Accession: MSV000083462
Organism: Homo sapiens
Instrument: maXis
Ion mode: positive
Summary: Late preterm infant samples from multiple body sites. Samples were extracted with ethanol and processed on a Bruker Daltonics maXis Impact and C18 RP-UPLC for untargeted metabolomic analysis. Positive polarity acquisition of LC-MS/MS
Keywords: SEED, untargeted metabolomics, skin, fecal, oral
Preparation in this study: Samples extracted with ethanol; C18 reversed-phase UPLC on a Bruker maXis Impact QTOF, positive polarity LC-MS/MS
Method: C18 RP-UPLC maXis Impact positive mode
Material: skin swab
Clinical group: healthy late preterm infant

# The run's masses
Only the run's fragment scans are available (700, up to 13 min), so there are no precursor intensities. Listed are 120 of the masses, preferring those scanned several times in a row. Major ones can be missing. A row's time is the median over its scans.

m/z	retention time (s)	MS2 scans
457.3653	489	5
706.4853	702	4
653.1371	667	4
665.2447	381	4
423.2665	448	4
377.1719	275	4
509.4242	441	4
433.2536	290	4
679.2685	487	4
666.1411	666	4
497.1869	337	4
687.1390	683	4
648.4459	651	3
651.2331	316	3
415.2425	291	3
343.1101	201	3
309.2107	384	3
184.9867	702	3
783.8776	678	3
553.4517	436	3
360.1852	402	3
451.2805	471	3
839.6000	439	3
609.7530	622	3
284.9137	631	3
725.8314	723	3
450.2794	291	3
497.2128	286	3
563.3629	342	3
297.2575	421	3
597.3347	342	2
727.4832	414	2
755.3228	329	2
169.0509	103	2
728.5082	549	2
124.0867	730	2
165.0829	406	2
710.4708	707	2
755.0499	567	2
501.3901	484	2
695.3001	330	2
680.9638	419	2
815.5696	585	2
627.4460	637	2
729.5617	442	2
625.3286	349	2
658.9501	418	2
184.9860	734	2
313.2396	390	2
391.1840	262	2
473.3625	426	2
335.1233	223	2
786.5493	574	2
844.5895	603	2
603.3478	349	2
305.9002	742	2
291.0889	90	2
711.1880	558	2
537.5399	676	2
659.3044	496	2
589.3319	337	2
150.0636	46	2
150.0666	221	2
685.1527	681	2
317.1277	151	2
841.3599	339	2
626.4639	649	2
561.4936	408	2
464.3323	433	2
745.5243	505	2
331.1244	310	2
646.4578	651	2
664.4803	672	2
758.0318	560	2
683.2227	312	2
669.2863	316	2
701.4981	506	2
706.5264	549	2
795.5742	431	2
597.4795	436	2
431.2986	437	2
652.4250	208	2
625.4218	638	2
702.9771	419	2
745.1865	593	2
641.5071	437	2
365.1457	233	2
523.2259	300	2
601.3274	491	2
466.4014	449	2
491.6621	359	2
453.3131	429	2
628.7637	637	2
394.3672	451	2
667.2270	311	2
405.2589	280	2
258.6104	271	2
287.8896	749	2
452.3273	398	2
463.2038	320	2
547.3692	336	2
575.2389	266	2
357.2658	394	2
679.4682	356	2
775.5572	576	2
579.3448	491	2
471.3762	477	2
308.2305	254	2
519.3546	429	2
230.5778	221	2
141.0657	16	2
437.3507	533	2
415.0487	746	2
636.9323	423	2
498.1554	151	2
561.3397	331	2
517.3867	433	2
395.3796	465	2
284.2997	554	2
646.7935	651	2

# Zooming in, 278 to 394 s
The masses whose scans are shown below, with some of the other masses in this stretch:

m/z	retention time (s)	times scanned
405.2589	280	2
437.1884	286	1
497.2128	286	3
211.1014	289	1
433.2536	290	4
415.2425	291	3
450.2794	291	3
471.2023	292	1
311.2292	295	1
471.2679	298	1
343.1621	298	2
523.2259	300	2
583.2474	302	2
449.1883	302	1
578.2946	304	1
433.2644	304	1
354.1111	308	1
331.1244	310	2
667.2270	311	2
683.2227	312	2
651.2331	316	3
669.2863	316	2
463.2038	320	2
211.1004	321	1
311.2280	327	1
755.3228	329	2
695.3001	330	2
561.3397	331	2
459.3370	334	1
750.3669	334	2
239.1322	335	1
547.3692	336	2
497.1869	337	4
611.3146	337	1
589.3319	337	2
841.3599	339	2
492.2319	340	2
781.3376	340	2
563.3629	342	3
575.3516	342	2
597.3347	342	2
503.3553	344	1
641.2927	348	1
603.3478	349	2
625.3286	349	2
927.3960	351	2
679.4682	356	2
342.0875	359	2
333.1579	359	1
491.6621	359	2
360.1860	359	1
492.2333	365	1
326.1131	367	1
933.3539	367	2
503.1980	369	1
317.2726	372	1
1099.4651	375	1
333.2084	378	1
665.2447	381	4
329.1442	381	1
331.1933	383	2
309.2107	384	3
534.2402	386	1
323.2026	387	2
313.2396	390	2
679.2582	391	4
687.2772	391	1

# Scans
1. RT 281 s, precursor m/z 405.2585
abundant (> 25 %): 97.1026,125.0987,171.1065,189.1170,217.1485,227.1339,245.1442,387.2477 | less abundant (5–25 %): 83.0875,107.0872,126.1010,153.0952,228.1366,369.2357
Losses from the precursor: H2O to 387.2477, 2 H2O to 369.2357. Small ions: 107.0872 C8H11+, 97.1026 C7H13+, 83.0875 C6H11+.

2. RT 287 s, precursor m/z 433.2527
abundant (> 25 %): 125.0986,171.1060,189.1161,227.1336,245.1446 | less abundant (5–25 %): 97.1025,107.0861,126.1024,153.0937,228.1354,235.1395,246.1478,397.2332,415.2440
Losses from the precursor: H2O to 415.2440, 2 H2O to 397.2332. Small ions: 97.1025 C7H13+.

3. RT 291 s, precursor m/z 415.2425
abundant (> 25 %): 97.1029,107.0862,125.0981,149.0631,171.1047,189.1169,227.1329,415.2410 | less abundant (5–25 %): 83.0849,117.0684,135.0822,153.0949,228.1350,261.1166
Small ions: 125.0981 C8H13O+, 97.1029 C7H13+, 83.0849 C6H11+.

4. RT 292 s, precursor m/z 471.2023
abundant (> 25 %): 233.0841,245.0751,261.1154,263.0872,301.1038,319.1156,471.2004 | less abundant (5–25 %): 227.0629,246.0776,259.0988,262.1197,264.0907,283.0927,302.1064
C24H32NaO8+; most likely C24H32O8 as [M+Na]+. No structure assigned. A better scan would help confirm this.
Peak formulas, by exact mass: 471.2004 C24H32NaO8+ precursor; 301.1038 C15H18NaO5+; 283.0927 C15H16NaO4+; 263.0872 C12H16NaO5+; 261.1154 C15H17O4+; 259.0988 C15H15O4+; 233.0841 C13H13O4+

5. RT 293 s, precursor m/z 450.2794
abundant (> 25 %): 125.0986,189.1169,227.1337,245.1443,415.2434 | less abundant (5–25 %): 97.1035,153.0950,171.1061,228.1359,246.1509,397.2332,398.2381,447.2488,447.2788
Losses from the precursor: H2O + NH3 to 415.2434.

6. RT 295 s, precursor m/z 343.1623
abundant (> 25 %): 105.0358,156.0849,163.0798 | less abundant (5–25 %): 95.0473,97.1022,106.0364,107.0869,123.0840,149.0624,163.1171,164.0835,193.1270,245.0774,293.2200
Small ions: 107.0869 C8H11+, 97.1022 C7H13+.

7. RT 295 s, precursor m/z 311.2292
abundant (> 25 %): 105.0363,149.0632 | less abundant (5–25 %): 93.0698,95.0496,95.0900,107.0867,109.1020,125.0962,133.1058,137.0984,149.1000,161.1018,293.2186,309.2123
Losses from the precursor: H2O to 293.2186. Small ions: 109.1020 C8H13+, 107.0867 C8H11+.

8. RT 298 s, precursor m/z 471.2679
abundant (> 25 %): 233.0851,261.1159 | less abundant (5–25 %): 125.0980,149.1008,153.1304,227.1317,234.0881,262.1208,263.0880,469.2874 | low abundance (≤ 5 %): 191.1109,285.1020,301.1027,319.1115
Tentative composition C26H40NaO6+. This ion alone may not settle the call. Some main peaks are unassigned, so the spectrum may be mixed.

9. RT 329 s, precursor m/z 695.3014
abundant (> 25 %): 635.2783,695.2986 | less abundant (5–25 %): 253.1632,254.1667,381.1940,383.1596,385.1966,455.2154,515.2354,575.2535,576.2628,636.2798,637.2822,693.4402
Losses from the precursor: C2H4O2 to 635.2783, C6H12O6 to 515.2354.

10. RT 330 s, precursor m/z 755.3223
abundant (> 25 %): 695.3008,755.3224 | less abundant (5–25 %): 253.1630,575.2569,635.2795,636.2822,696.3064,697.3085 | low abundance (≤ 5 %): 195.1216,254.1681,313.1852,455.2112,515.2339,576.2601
Losses from the precursor: C2H4O2 to 695.3008, C6H12O6 to 575.2569.

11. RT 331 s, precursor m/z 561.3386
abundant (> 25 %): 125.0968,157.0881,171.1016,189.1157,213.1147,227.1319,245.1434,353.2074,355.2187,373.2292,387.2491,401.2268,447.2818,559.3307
Not annotated.

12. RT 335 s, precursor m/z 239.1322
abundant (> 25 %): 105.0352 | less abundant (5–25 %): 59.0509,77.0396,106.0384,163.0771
Small ions: 59.0509 C3H7O+. Tentative formulas, best first: C11H19N4S+, score 0.08.

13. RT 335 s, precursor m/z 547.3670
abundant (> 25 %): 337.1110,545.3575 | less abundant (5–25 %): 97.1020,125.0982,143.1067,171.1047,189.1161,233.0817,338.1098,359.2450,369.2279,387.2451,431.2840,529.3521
Small ions: 125.0982 C8H13O+, 97.1020 C7H13+.

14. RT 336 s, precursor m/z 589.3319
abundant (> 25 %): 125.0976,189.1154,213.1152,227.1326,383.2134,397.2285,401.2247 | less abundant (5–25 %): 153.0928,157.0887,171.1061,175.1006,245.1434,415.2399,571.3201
Losses from the precursor: H2O to 571.3201. Tentative formulas, best first: C32H49N2O6S+, score 0.09.

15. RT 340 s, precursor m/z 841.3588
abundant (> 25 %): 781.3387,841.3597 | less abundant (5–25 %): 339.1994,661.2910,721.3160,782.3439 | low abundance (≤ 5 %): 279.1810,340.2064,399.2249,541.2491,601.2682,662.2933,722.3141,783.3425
Losses from the precursor: C2H4O2 to 781.3387, C6H12O6 to 661.2910.

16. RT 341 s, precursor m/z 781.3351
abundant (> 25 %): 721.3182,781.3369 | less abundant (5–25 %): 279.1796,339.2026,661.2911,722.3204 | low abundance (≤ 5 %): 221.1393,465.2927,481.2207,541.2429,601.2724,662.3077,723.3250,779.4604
Tentative composition C36H54NaO17+. A better scan would help confirm this.

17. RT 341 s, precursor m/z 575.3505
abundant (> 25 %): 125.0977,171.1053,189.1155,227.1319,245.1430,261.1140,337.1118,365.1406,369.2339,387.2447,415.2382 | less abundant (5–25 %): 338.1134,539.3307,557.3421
Tentative composition C29H51O11+. A better scan would help confirm this.

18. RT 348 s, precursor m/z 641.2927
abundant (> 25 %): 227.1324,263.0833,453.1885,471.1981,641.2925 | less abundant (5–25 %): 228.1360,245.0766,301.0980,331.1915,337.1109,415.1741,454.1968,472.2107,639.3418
Tentative composition C30H50KO12+. This ion alone may not settle the call.
Peak formulas, by exact mass: 641.2925 C30H50KO12+ precursor; 471.1981 C21H36KO9+; 453.1885 C21H34KO8+; 415.1741 C18H32KO8+; 301.0980 C19H18KO+; 245.0766 C9H18KO5+

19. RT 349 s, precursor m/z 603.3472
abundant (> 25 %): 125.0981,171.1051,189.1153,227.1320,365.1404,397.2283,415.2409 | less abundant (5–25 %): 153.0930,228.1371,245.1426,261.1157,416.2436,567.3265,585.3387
Tentative composition C30H51O12+. Some main peaks are unassigned, so the spectrum may be mixed.

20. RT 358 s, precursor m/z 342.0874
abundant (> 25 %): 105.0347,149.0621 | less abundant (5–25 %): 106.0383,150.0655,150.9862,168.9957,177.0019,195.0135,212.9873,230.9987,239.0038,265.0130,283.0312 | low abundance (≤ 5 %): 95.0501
Not annotated.

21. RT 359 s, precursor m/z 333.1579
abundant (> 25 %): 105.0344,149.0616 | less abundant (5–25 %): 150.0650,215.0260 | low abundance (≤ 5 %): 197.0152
Tentative formulas, best first: C14H26N2O5P+, score 0.17.

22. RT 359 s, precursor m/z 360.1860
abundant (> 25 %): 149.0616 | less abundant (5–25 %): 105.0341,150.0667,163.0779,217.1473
Tentative composition C20H26NO5+.
Peak formulas, by exact mass: 149.0616 C9H9O2+; 105.0341 C7H5O+

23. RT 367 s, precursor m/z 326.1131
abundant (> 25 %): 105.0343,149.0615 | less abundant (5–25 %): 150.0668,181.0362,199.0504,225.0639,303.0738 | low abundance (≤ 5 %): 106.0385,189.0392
Tentative formulas, best first: C17H16N3O4+, score 0.66. The first would be C17H15N3O4 as [M+H]+. Under C17H16N3O4+: fragment formulas: 225.0639 C13H9N2O2+, 199.0504 C11H7N2O2+, 149.0615 C9H9O2+, 105.0343 C7H5O+.

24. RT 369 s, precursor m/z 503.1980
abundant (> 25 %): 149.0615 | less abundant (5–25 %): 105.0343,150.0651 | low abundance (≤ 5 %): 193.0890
Tentative composition C26H31O10+. A better scan would help confirm this.
Ranked candidates for C26H30O10 [M+H]+: 0.12 O=C(CCC(=O)OCCOCCOC(=O)c1ccccc1)OCCOCCOC(=O)c1ccccc1 (in silico); 0.88 not listed
Peak formulas, by exact mass: 149.0615 C9H9O2+; 105.0343 C7H5O+

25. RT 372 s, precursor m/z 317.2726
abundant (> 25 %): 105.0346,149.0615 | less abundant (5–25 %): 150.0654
Composition C18H37O4+; not identified further. A better scan would help confirm this. Some main peaks are unassigned, so the spectrum may be mixed.

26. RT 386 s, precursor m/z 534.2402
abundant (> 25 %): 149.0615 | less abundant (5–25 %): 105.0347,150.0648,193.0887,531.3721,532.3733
C27H36NO10+; most likely C27H32O10 as [M+NH4]+. No structure assigned. A better scan would help confirm this.
Ranked candidates for C27H32O10 [M+NH4]+: 0.12 O=C(CCCC(=O)OCCOCCOC(=O)c1ccccc1)OCCOCCOC(=O)c1ccccc1 (in silico); 0.88 not listed
Peak formulas, by exact mass: 149.0615 C9H9O2+; 105.0347 C7H5O+

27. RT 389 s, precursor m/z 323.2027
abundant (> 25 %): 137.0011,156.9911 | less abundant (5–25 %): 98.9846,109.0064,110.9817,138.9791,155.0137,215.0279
C15H32O5P+; most likely C15H31O5P as [M+H]+. No structure assigned.
Ranked candidates for C15H31O5P [M+H]+: 0.35 butyl 3-dibutoxyphosphorylpropanoate, CCCCOC(=O)CCP(=O)(OCCCC)OCCCC; 0.07 butyl 2-dibutoxyphosphorylpropanoate, CCCCOC(=O)C(C)P(=O)(OCCCC)OCCCC; 0.58 not listed
Peak formulas, by exact mass: 138.9791 C2H4O5P+; 137.0011 C3H6O4P+; 109.0064 C2H6O3P+; 98.9846 H4O4P+

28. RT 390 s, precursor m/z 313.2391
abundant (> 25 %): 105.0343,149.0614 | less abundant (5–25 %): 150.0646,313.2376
Tentative formulas, best first: C18H33O4+, score 0.67. The first would be C18H32O4 as [M+H]+. Under C18H33O4+: assigned product ions: 149.0614 C9H9O2+, 105.0343 C7H5O+.

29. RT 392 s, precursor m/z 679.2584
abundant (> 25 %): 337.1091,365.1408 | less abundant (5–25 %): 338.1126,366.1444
Tentative composition C38H40NaO10+. This ion alone may not settle the call.

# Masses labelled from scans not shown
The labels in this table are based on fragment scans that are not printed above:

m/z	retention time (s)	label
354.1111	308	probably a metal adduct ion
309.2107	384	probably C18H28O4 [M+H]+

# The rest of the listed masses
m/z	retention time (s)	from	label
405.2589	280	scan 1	unassigned
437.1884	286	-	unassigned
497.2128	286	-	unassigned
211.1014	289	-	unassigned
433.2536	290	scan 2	unassigned
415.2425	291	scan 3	unassigned
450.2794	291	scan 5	unassigned
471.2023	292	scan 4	probably C24H32O8 [M+Na]+
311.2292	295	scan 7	unassigned
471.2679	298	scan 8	tentatively C26H40NaO6+ (the spectrum may be mixed)
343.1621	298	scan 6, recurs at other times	unassigned (perhaps background, or a peak's tail)
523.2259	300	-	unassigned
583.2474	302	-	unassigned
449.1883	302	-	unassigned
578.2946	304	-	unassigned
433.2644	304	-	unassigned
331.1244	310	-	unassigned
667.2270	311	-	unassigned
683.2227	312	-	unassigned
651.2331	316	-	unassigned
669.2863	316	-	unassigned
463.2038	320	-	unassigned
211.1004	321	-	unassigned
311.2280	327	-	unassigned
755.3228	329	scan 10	unassigned
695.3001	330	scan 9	unassigned
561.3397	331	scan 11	unassigned
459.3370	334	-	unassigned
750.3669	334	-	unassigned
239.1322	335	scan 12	unassigned
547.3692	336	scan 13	unassigned
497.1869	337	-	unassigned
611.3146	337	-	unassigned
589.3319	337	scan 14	unassigned
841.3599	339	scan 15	unassigned
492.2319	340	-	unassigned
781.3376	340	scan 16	tentatively C36H54NaO17+
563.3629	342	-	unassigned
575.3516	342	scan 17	tentatively C29H51O11+
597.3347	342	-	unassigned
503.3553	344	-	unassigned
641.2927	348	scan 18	tentatively C30H50KO12+
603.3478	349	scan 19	tentatively C30H51O12+ (the spectrum may be mixed)
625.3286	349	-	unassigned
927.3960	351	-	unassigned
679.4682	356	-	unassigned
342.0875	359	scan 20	unassigned
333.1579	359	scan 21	unassigned
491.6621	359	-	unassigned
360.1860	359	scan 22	tentatively C20H26NO5+
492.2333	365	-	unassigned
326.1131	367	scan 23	unassigned
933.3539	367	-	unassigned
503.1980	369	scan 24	tentatively C26H31O10+
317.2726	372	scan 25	probably C18H37O4+ (the spectrum may be mixed)
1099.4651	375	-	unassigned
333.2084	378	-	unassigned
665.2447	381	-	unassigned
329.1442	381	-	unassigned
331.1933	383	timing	probably [M+Na]+ of the molecule that gives 309.2107 (C18H28O4)
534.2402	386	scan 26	probably C27H32O10 [M+NH4]+
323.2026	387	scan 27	probably C15H31O5P [M+H]+
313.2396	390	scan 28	unassigned
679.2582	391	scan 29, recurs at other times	tentatively C38H40NaO10+ (perhaps background, or a peak's tail)
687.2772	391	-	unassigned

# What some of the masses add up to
- At 384 s, 2 masses probably come from one molecule, C18H28O4: 309.2107 [M+H]+ and 331.1933 [M+Na]+.